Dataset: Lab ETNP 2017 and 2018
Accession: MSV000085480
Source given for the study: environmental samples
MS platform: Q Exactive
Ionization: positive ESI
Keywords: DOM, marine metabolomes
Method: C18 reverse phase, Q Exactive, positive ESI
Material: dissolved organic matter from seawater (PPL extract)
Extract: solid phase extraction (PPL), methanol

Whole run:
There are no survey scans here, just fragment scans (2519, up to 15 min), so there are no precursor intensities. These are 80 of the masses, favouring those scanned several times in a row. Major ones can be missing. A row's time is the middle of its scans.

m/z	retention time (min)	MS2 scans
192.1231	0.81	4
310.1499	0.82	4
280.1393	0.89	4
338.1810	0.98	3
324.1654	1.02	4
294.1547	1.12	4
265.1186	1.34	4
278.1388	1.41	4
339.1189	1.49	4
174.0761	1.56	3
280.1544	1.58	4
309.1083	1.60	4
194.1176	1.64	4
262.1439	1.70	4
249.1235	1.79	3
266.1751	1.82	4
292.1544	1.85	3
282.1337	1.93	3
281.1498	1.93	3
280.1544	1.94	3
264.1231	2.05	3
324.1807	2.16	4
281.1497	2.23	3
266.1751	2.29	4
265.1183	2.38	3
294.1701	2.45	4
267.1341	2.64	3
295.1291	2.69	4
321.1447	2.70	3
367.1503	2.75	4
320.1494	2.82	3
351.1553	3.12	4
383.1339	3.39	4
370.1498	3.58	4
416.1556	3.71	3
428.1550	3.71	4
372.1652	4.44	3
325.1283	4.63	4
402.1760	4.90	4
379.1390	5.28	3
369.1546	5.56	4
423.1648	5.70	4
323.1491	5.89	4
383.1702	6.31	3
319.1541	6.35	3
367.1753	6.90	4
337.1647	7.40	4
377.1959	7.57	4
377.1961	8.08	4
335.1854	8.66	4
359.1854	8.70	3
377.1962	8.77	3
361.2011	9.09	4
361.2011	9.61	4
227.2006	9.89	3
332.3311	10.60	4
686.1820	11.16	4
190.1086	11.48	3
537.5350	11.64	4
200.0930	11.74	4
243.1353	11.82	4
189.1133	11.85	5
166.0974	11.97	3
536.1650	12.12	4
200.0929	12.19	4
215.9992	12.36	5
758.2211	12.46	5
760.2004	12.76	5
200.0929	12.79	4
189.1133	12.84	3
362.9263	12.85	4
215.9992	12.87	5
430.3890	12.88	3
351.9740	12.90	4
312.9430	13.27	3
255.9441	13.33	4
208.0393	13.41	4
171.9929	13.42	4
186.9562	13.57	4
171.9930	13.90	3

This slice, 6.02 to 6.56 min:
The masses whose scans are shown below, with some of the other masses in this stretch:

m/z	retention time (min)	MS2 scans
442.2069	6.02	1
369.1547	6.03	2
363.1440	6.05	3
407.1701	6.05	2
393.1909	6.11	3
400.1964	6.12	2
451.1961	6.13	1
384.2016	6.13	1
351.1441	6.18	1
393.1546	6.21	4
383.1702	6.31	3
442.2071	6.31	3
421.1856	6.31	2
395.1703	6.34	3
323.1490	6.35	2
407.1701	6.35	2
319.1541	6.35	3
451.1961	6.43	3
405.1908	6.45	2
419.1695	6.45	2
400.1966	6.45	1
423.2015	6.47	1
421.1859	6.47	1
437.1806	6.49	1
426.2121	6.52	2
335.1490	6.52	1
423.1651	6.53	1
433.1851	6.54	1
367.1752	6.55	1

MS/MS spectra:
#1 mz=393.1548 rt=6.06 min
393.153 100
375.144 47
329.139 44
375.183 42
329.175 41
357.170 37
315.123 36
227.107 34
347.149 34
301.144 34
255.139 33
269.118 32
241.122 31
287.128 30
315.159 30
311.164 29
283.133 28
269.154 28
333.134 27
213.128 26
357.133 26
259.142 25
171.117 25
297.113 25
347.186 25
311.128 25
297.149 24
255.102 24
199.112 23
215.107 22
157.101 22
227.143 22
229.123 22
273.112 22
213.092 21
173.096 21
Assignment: Likely formula C20H24O8 ([M+H]+, ion C20H25O8+). Estimated probability 0.89.
Peaks:
- 157.101: C12H13+
- 171.117: C13H15+
- 173.096: C12H13O+
- 199.112: C14H15O+
- 213.092: C14H13O2+
- 213.128: C15H17O+
- 215.107: C14H15O2+
- 227.107: C15H15O2+
- 227.143: C16H19O+
- 229.123: C15H17O2+
- 241.122: C16H17O2+
- 255.102: C16H15O3+
- 255.139: C17H19O2+
- 269.118: C17H17O3+
- 269.154: C18H21O2+
- 273.112: C16H17O4+
- 283.133: C18H19O3+
- 287.128: C17H19O4+
- 297.113: C18H17O4+
- 297.149: C19H21O3+ (loss of CH4O5)
- 301.144: C18H21O4+ (loss of C2H4O4)
- 311.128: C19H19O4+
- 315.123: C18H19O5+ (loss of C2H6O3)
- 315.159: C19H23O4+ (loss of CH2O4)
- 329.139: C19H21O5+ (loss of CH2O2 + H2O)
- 333.134: C18H21O6+ (loss of C2H4O2)
- 347.149: C19H23O6+ (loss of CH2O2)
- 357.133: C20H21O6+ (loss of 2 H2O)
- 375.144: C20H23O7+ (loss of H2O)
- 393.153: C20H25O8+ (precursor)

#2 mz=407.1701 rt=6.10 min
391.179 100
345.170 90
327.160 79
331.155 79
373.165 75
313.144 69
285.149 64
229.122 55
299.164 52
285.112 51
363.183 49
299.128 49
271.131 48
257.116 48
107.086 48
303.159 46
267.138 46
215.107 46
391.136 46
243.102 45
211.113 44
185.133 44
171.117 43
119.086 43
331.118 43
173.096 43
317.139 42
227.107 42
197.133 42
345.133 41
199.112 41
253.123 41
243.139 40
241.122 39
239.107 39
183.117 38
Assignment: Ion formula probably C21H27O8+. Estimated probability 0.76.
Peaks:
- 107.086: C8H11+
- 119.086: C9H11+
- 171.117: C13H15+
- 173.096: C12H13O+
- 183.117: C14H15+
- 185.133: C14H17+
- 197.133: C15H17+
- 199.112: C14H15O+
- 211.113: C15H15O+
- 215.107: C14H15O2+
- 227.107: C15H15O2+
- 229.122: C15H17O2+
- 239.107: C16H15O2+
- 241.122: C16H17O2+
- 243.102: C15H15O3+
- 243.139: C16H19O2+
- 253.123: C17H17O2+
- 257.116: C16H17O3+
- 267.138: C18H19O2+
- 285.112: C17H17O4+
- 285.149: C18H21O3+
- 299.128: C18H19O4+
- 299.164: C19H23O3+
- 303.159: C18H23O4+
- 313.144: C19H21O4+ (loss of C2H6O4)
- 317.139: C18H21O5+ (loss of C3H6O3)
- 327.160: C20H23O4+ (loss of CH4O4)
- 331.118: C18H19O6+ (loss of C3H8O2)
- 331.155: C19H23O5+ (loss of C2H4O3)
- 345.133: C19H21O6+ (loss of C2H6O2)
- 345.170: C20H25O5+ (loss of CH2O3)

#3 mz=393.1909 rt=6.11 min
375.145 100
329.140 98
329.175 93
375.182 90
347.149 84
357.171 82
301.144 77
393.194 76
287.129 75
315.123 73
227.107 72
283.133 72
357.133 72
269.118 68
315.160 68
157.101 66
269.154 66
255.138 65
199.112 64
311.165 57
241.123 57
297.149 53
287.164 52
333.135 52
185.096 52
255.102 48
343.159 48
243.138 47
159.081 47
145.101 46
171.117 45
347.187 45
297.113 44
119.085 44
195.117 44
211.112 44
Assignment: Likely formula C21H28O7 ([M+H]+, ion C21H29O7+). Estimated probability 0.88.
Peaks:
- 119.085: C9H11+
- 145.101: C11H13+
- 157.101: C12H13+
- 159.081: C11H11O+
- 171.117: C13H15+
- 185.096: C13H13O+
- 195.117: C15H15+
- 199.112: C14H15O+
- 211.112: C15H15O+
- 227.107: C15H15O2+
- 241.123: C16H17O2+
- 243.138: C16H19O2+
- 255.138: C17H19O2+
- 269.154: C18H21O2+
- 283.133: C18H19O3+
- 287.129: C17H19O4+
- 287.164: C18H23O3+
- 297.113: C18H17O4+
- 297.149: C19H21O3+
- 301.144: C18H21O4+ (loss of C3H8O3)
- 311.165: C20H23O3+
- 315.123: C18H19O5+
- 315.160: C19H23O4+ (loss of C2H6O3)
- 329.175: C20H25O4+ (loss of CH2O2 + H2O)
- 347.149: C19H23O6+ (loss of C2H6O)
- 347.187: C20H27O5+ (loss of CH2O2)
- 357.171: C21H25O5+ (loss of 2 H2O)
- 393.194: C21H29O7+ (precursor)

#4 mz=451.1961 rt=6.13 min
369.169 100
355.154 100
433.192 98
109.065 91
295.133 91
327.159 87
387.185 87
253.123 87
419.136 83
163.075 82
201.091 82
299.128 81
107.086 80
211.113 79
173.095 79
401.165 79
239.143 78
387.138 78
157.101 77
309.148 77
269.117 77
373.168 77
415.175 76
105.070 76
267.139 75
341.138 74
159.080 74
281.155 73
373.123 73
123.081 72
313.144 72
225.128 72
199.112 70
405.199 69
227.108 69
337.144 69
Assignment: Ion formula probably C23H31O9+. Estimated probability 0.81.
Peaks:
- 105.070: C8H9+
- 107.086: C8H11+
- 109.065: C7H9O+
- 123.081: C8H11O+
- 157.101: C12H13+
- 159.080: C11H11O+
- 163.075: C10H11O2+
- 173.095: C12H13O+
- 199.112: C14H15O+
- 201.091: C13H13O2+
- 225.128: C16H17O+
- 227.108: C15H15O2+
- 239.143: C17H19O+
- 253.123: C17H17O2+
- 267.139: C18H19O2+
- 269.117: C17H17O3+
- 299.128: C18H19O4+
- 309.148: C20H21O3+
- 313.144: C19H21O4+
- 327.159: C20H23O4+
- 337.144: C21H21O4+
- 341.138: C20H21O5+
- 355.154: C21H23O5+
- 369.169: C22H25O5+
- 415.175: C23H27O7+ (loss of 2 H2O)

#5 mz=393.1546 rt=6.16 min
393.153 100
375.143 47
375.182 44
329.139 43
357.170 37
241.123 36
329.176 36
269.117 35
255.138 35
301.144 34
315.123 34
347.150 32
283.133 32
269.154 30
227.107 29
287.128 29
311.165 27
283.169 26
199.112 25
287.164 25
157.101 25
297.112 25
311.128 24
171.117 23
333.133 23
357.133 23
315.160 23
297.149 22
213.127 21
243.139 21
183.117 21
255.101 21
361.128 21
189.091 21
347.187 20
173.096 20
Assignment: Likely formula C20H24O8 ([M+H]+, ion C20H25O8+). Estimated probability 0.89.
Peaks:
- 157.101: C12H13+
- 171.117: C13H15+
- 173.096: C12H13O+
- 183.117: C14H15+
- 189.091: C12H13O2+
- 199.112: C14H15O+
- 213.127: C15H17O+
- 227.107: C15H15O2+
- 241.123: C16H17O2+
- 243.139: C16H19O2+
- 255.101: C16H15O3+
- 255.138: C17H19O2+
- 269.117: C17H17O3+
- 269.154: C18H21O2+
- 283.133: C18H19O3+
- 287.128: C17H19O4+
- 287.164: C18H23O3+
- 297.112: C18H17O4+
- 297.149: C19H21O3+ (loss of CH4O5)
- 301.144: C18H21O4+ (loss of C2H4O4)
- 311.128: C19H19O4+
- 315.123: C18H19O5+ (loss of C2H6O3)
- 315.160: C19H23O4+ (loss of CH2O4)
- 329.139: C19H21O5+ (loss of CH2O2 + H2O)
- 333.133: C18H21O6+ (loss of C2H4O2)
- 347.150: C19H23O6+ (loss of CH2O2)
- 357.133: C20H21O6+ (loss of 2 H2O)
- 361.128: C19H21O7+ (loss of CH4O)
- 375.143: C20H23O7+ (loss of H2O)
- 393.153: C20H25O8+ (precursor)

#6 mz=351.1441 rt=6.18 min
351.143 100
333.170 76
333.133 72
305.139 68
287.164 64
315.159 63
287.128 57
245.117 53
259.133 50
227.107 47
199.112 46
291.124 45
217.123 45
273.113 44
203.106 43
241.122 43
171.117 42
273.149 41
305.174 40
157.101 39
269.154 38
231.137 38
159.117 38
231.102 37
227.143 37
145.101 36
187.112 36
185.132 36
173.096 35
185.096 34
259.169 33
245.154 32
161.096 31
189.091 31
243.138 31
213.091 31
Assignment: Likely formula C18H22O7 ([M+H]+, ion C18H23O7+). Estimated probability 0.87.
Peaks:
- 145.101: C11H13+
- 157.101: C12H13+
- 159.117: C12H15+
- 161.096: C11H13O+
- 171.117: C13H15+
- 173.096: C12H13O+
- 185.096: C13H13O+
- 185.132: C14H17+
- 187.112: C13H15O+
- 189.091: C12H13O2+
- 199.112: C14H15O+
- 203.106: C13H15O2+
- 213.091: C14H13O2+
- 217.123: C14H17O2+
- 227.107: C15H15O2+
- 227.143: C16H19O+
- 231.102: C14H15O3+
- 231.137: C15H19O2+
- 241.122: C16H17O2+
- 243.138: C16H19O2+
- 245.117: C15H17O3+
- 245.154: C16H21O2+
- 259.133: C16H19O3+ (loss of C2H4O4)
- 273.113: C16H17O4+ (loss of C2H6O3)
- 273.149: C17H21O3+ (loss of CH2O4)
- 287.128: C17H19O4+ (loss of CH2O2 + H2O)
- 291.124: C16H19O5+ (loss of C2H4O2)
- 305.139: C17H21O5+ (loss of CH2O2)
- 333.133: C18H21O6+ (loss of H2O)
- 351.143: C18H23O7+ (precursor)

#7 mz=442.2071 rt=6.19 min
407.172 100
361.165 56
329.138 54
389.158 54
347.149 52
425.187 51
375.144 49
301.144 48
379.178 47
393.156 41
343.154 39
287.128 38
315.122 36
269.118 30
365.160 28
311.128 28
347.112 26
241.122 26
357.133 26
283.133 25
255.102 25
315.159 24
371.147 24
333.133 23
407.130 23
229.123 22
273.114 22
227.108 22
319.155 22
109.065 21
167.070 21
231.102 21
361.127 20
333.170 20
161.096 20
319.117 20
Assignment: Likely formula C21H28O9 ([M+NH4]+, ion C21H32NO9+). Estimated probability 0.95.
Peaks:
- 109.065: C7H9O+
- 161.096: C11H13O+
- 167.070: C9H11O3+
- 229.123: C15H17O2+
- 231.102: C14H15O3+
- 241.122: C16H17O2+
- 283.133: C18H19O3+
- 301.144: C18H21O4+
- 311.128: C19H19O4+
- 315.122: C18H19O5+
- 315.159: C19H23O4+
- 319.155: C18H23O5+
- 329.138: C19H21O5+
- 333.133: C18H21O6+
- 333.170: C19H25O5+
- 343.154: C20H23O5+
- 347.112: C18H19O7+
- 347.149: C19H23O6+
- 357.133: C20H21O6+
- 361.127: C19H21O7+
- 361.165: C20H25O6+
- 365.160: C19H25O7+ (loss of C2H7NO2)
- 375.144: C20H23O7+

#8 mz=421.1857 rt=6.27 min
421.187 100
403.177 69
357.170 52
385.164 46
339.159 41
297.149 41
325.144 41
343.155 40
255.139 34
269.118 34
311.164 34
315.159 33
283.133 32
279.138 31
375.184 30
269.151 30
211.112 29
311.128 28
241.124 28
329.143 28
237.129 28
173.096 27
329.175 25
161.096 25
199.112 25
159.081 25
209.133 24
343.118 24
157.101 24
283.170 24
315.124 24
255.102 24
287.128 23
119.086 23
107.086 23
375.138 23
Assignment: Likely formula C22H28O8 ([M+H]+, ion C22H29O8+). Estimated probability 0.93.
Peaks:
- 107.086: C8H11+
- 119.086: C9H11+
- 157.101: C12H13+
- 159.081: C11H11O+
- 161.096: C11H13O+
- 173.096: C12H13O+
- 199.112: C14H15O+
- 209.133: C16H17+
- 211.112: C15H15O+
- 255.102: C16H15O3+
- 255.139: C17H19O2+
- 269.118: C17H17O3+
- 279.138: C19H19O2+
- 283.133: C18H19O3+
- 283.170: C19H23O2+
- 287.128: C17H19O4+
- 297.149: C19H21O3+
- 311.128: C19H19O4+
- 311.164: C20H23O3+
- 315.124: C18H19O5+
- 315.159: C19H23O4+
- 325.144: C20H21O4+
- 329.175: C20H25O4+ (loss of C2H4O4)
- 339.159: C21H23O4+
- 343.118: C19H19O6+
- 343.155: C20H23O5+ (loss of C2H6O3)
- 357.170: C21H25O5+ (loss of CH2O2 + H2O)
- 385.164: C22H25O6+ (loss of 2 H2O)
- 421.187: C22H29O8+ (precursor)

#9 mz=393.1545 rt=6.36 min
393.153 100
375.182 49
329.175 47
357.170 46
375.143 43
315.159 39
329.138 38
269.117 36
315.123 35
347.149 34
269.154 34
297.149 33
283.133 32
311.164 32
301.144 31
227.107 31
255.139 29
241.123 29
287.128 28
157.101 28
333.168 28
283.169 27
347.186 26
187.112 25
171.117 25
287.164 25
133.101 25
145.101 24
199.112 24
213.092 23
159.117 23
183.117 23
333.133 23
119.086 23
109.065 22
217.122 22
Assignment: Likely formula C20H24O8 ([M+H]+, ion C20H25O8+). Estimated probability 0.88.
Peaks:
- 109.065: C7H9O+
- 119.086: C9H11+
- 133.101: C10H13+
- 145.101: C11H13+
- 157.101: C12H13+
- 159.117: C12H15+
- 171.117: C13H15+
- 183.117: C14H15+
- 187.112: C13H15O+
- 199.112: C14H15O+
- 213.092: C14H13O2+
- 217.122: C14H17O2+
- 227.107: C15H15O2+
- 241.123: C16H17O2+
- 255.139: C17H19O2+
- 269.117: C17H17O3+
- 269.154: C18H21O2+
- 283.133: C18H19O3+
- 287.128: C17H19O4+
- 287.164: C18H23O3+
- 297.149: C19H21O3+ (loss of CH4O5)
- 301.144: C18H21O4+ (loss of C2H4O4)
- 315.123: C18H19O5+ (loss of C2H6O3)
- 315.159: C19H23O4+ (loss of CH2O4)
- 329.138: C19H21O5+ (loss of CH2O2 + H2O)
- 333.133: C18H21O6+ (loss of C2H4O2)
- 347.149: C19H23O6+ (loss of CH2O2)
- 375.143: C20H23O7+ (loss of H2O)
- 393.153: C20H25O8+ (precursor)

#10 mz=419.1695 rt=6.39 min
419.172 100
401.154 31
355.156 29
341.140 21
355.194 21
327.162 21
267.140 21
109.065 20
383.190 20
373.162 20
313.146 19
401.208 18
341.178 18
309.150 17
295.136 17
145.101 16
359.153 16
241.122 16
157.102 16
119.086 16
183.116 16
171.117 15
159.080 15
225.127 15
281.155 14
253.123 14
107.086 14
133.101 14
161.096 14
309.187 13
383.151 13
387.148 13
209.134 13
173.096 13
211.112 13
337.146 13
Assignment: Composition C22H27O8+; not identified further. A better scan would help confirm this.

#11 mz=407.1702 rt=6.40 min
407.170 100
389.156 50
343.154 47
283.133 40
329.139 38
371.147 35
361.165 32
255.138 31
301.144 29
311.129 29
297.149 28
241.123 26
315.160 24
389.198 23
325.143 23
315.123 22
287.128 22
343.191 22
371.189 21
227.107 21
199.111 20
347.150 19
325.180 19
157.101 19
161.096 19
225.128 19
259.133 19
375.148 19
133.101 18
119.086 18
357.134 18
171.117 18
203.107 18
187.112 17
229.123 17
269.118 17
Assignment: Likely formula C21H26O8 ([M+H]+, ion C21H27O8+). Estimated probability 0.76.
Peaks:
- 119.086: C9H11+
- 133.101: C10H13+
- 157.101: C12H13+
- 161.096: C11H13O+
- 171.117: C13H15+
- 187.112: C13H15O+
- 199.111: C14H15O+
- 203.107: C13H15O2+
- 225.128: C16H17O+
- 227.107: C15H15O2+
- 229.123: C15H17O2+
- 241.123: C16H17O2+
- 255.138: C17H19O2+
- 259.133: C16H19O3+
- 269.118: C17H17O3+
- 283.133: C18H19O3+
- 287.128: C17H19O4+
- 297.149: C19H21O3+
- 301.144: C18H21O4+
- 311.129: C19H19O4+
- 315.123: C18H19O5+ (loss of C3H8O3)
- 315.160: C19H23O4+ (loss of C2H4O4)
- 325.143: C20H21O4+
- 329.139: C19H21O5+ (loss of C2H6O3)
- 343.154: C20H23O5+ (loss of CH2O2 + H2O)
- 347.150: C19H23O6+ (loss of C2H4O2)
- 357.134: C20H21O6+
- 361.165: C20H25O6+ (loss of CH2O2)
- 407.170: C21H27O8+ (precursor)

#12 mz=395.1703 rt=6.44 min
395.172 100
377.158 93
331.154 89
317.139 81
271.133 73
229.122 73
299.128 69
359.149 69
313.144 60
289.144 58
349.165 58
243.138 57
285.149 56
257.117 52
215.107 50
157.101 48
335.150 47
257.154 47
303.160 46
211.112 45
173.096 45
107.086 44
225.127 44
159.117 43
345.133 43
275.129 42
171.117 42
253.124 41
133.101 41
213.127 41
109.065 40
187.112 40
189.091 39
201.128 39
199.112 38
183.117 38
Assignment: Likely formula C20H26O8 ([M+H]+, ion C20H27O8+). Estimated probability 0.97.
Peaks:
- 107.086: C8H11+
- 109.065: C7H9O+
- 133.101: C10H13+
- 157.101: C12H13+
- 159.117: C12H15+
- 171.117: C13H15+
- 173.096: C12H13O+
- 183.117: C14H15+
- 187.112: C13H15O+
- 189.091: C12H13O2+
- 199.112: C14H15O+
- 201.128: C14H17O+
- 211.112: C15H15O+
- 213.127: C15H17O+
- 215.107: C14H15O2+
- 225.127: C16H17O+
- 229.122: C15H17O2+
- 243.138: C16H19O2+
- 257.117: C16H17O3+
- 257.154: C17H21O2+
- 271.133: C17H19O3+
- 275.129: C16H19O4+
- 285.149: C18H21O3+
- 289.144: C17H21O4+
- 299.128: C18H19O4+
- 303.160: C18H23O4+ (loss of C2H4O4)
- 313.144: C19H21O4+
- 317.139: C18H21O5+ (loss of C2H6O3)
- 331.154: C19H23O5+ (loss of CH2O2 + H2O)
- 335.150: C18H23O6+ (loss of C2H4O2)
- 345.133: C19H21O6+
- 349.165: C19H25O6+ (loss of CH2O2)
- 359.149: C20H23O6+ (loss of 2 H2O)
- 395.172: C20H27O8+ (precursor)

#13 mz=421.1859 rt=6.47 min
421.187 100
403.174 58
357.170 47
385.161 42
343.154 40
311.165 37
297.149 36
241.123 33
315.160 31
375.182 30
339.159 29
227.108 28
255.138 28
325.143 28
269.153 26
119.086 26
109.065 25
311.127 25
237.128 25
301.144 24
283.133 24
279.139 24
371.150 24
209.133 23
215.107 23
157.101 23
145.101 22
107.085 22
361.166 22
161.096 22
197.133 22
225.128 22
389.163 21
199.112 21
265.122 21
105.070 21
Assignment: Likely formula C22H28O8 ([M+H]+, ion C22H29O8+). Estimated probability 0.84.
Peaks:
- 105.070: C8H9+
- 107.085: C8H11+
- 109.065: C7H9O+
- 119.086: C9H11+
- 145.101: C11H13+
- 157.101: C12H13+
- 161.096: C11H13O+
- 197.133: C15H17+
- 199.112: C14H15O+
- 209.133: C16H17+
- 215.107: C14H15O2+
- 225.128: C16H17O+
- 227.108: C15H15O2+
- 237.128: C17H17O+
- 241.123: C16H17O2+
- 255.138: C17H19O2+
- 269.153: C18H21O2+
- 279.139: C19H19O2+
- 283.133: C18H19O3+
- 297.149: C19H21O3+
- 301.144: C18H21O4+
- 311.127: C19H19O4+
- 311.165: C20H23O3+
- 315.160: C19H23O4+
- 325.143: C20H21O4+
- 339.159: C21H23O4+
- 343.154: C20H23O5+ (loss of C2H6O3)
- 357.170: C21H25O5+ (loss of CH2O2 + H2O)
- 371.150: C21H23O6+
- 375.182: C21H27O6+ (loss of CH2O2)
- 403.174: C22H27O7+ (loss of H2O)
- 421.187: C22H29O8+ (precursor)
Possible structures for C22H28O8 [M+H]+ (probability):
- 10% CC1CC12C(=O)C1=C(C(=O)C2O)C2(C)CCCC(C)(CC(=O)O)C2C(O)C1OC=O
- 90% none of these

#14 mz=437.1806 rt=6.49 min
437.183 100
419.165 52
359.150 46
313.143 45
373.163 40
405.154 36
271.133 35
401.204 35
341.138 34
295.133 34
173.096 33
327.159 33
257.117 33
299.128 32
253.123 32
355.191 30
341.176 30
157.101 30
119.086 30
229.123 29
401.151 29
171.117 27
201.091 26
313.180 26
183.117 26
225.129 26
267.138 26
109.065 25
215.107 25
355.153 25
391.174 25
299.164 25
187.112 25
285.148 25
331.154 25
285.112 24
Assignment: Likely formula C22H28O9 ([M+H]+, ion C22H29O9+). A better scan would help confirm this. Estimated probability 0.85.
Peaks:
- 109.065: C7H9O+
- 119.086: C9H11+
- 157.101: C12H13+
- 171.117: C13H15+
- 173.096: C12H13O+
- 183.117: C14H15+
- 187.112: C13H15O+
- 201.091: C13H13O2+
- 215.107: C14H15O2+
- 229.123: C15H17O2+
- 253.123: C17H17O2+
- 257.117: C16H17O3+
- 267.138: C18H19O2+
- 271.133: C17H19O3+
- 285.112: C17H17O4+
- 285.148: C18H21O3+
- 295.133: C19H19O3+
- 299.128: C18H19O4+
- 299.164: C19H23O3+
- 313.143: C19H21O4+
- 313.180: C20H25O3+
- 327.159: C20H23O4+
- 331.154: C19H23O5+
- 341.138: C20H21O5+
- 341.176: C21H25O4+ (loss of CH4O5)
- 359.150: C20H23O6+ (loss of C2H6O3)
- 405.154: C21H25O8+ (loss of CH4O)
- 437.183: C22H29O9+ (precursor)

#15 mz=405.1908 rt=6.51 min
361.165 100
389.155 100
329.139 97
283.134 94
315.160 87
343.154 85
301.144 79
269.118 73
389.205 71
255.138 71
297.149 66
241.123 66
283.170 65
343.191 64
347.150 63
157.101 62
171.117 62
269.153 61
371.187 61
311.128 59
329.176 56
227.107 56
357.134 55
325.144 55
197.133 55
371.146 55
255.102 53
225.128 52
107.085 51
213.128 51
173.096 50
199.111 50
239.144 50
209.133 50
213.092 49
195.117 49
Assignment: Likely formula C22H28O7 ([M+H]+, ion C22H29O7+). Estimated probability 0.87.
Peaks:
- 107.085: C8H11+
- 157.101: C12H13+
- 171.117: C13H15+
- 173.096: C12H13O+
- 195.117: C15H15+
- 197.133: C15H17+
- 199.111: C14H15O+
- 209.133: C16H17+
- 213.128: C15H17O+
- 225.128: C16H17O+
- 227.107: C15H15O2+
- 239.144: C17H19O+
- 241.123: C16H17O2+
- 255.102: C16H15O3+
- 255.138: C17H19O2+
- 269.118: C17H17O3+
- 283.134: C18H19O3+
- 283.170: C19H23O2+
- 297.149: C19H21O3+
- 301.144: C18H21O4+
- 311.128: C19H19O4+
- 315.160: C19H23O4+ (loss of C3H6O3)
- 325.144: C20H21O4+
- 329.139: C19H21O5+ (loss of C3H8O2)
- 329.176: C20H25O4+ (loss of C2H4O3)
- 343.154: C20H23O5+ (loss of C2H6O2)
- 343.191: C21H27O4+ (loss of CH2O3)
- 347.150: C19H23O6+ (loss of C3H6O)
- 357.134: C20H21O6+
- 361.165: C20H25O6+ (loss of C2H4O)

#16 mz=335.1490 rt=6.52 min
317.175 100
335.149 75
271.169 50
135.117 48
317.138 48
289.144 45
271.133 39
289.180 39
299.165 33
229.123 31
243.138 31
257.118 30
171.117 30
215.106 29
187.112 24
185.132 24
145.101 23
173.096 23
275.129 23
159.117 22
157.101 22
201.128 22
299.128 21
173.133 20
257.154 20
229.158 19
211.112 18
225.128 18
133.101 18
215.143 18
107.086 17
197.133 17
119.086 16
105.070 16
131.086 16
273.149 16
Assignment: Composition C18H23O6+; not identified further. Estimated probability 0.99.
Peaks:
- 105.070: C8H9+
- 107.086: C8H11+
- 119.086: C9H11+
- 131.086: C10H11+
- 133.101: C10H13+
- 135.117: C10H15+
- 145.101: C11H13+
- 157.101: C12H13+
- 159.117: C12H15+
- 171.117: C13H15+
- 173.096: C12H13O+
- 173.133: C13H17+
- 185.132: C14H17+
- 187.112: C13H15O+
- 197.133: C15H17+
- 201.128: C14H17O+
- 211.112: C15H15O+
- 215.106: C14H15O2+
- 215.143: C15H19O+
- 225.128: C16H17O+
- 229.123: C15H17O2+
- 229.158: C16H21O+
- 243.138: C16H19O2+ (loss of C2H4O4)
- 257.118: C16H17O3+ (loss of C2H6O3)
- 257.154: C17H21O2+ (loss of CH2O4)
- 271.133: C17H19O3+ (loss of CH2O2 + H2O)
- 273.149: C17H21O3+ (loss of CH2O3)
- 275.129: C16H19O4+ (loss of C2H4O2)
- 289.144: C17H21O4+ (loss of CH2O2)
- 299.128: C18H19O4+ (loss of 2 H2O)
- 317.138: C18H21O5+ (loss of H2O)
- 335.149: C18H23O6+ (precursor)

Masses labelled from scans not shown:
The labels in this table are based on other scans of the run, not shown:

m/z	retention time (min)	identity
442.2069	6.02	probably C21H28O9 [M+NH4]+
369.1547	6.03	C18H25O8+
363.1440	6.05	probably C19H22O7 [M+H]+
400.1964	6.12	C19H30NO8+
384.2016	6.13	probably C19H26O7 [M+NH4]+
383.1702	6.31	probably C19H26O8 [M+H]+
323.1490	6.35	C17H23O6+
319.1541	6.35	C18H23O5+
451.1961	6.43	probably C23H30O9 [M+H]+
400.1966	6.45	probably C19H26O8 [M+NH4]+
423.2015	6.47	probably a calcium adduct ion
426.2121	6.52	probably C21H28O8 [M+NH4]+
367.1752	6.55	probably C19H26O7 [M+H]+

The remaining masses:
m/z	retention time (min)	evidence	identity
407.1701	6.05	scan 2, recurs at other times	tentatively C21H27O8+ (perhaps background, or a peak's tail)
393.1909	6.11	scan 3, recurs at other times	probably C21H28O7 [M+H]+ (perhaps background, or a peak's tail)
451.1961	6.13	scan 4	tentatively C23H31O9+
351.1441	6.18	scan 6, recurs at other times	probably C18H22O7 [M+H]+ (perhaps background, or a peak's tail)
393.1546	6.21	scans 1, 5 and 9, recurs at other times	probably C20H24O8 [M+H]+ (perhaps background, or a peak's tail)
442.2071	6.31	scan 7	probably C21H28O9 [M+NH4]+
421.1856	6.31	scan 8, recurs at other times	probably C22H28O8 [M+H]+ (perhaps background, or a peak's tail)
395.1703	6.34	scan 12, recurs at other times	probably C20H26O8 [M+H]+ (perhaps background, or a peak's tail)
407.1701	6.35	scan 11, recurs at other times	probably C21H26O8 [M+H]+ (perhaps background, or a peak's tail)
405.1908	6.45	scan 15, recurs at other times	probably C22H28O7 [M+H]+ (perhaps background, or a peak's tail)
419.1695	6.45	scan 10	probably C22H27O8+
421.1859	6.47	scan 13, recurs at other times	probably C22H28O8 [M+H]+ (perhaps background, or a peak's tail)
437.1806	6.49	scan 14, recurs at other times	probably C22H28O9 [M+H]+ (perhaps background, or a peak's tail)
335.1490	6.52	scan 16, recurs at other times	C18H23O6+ (perhaps background, or a peak's tail)
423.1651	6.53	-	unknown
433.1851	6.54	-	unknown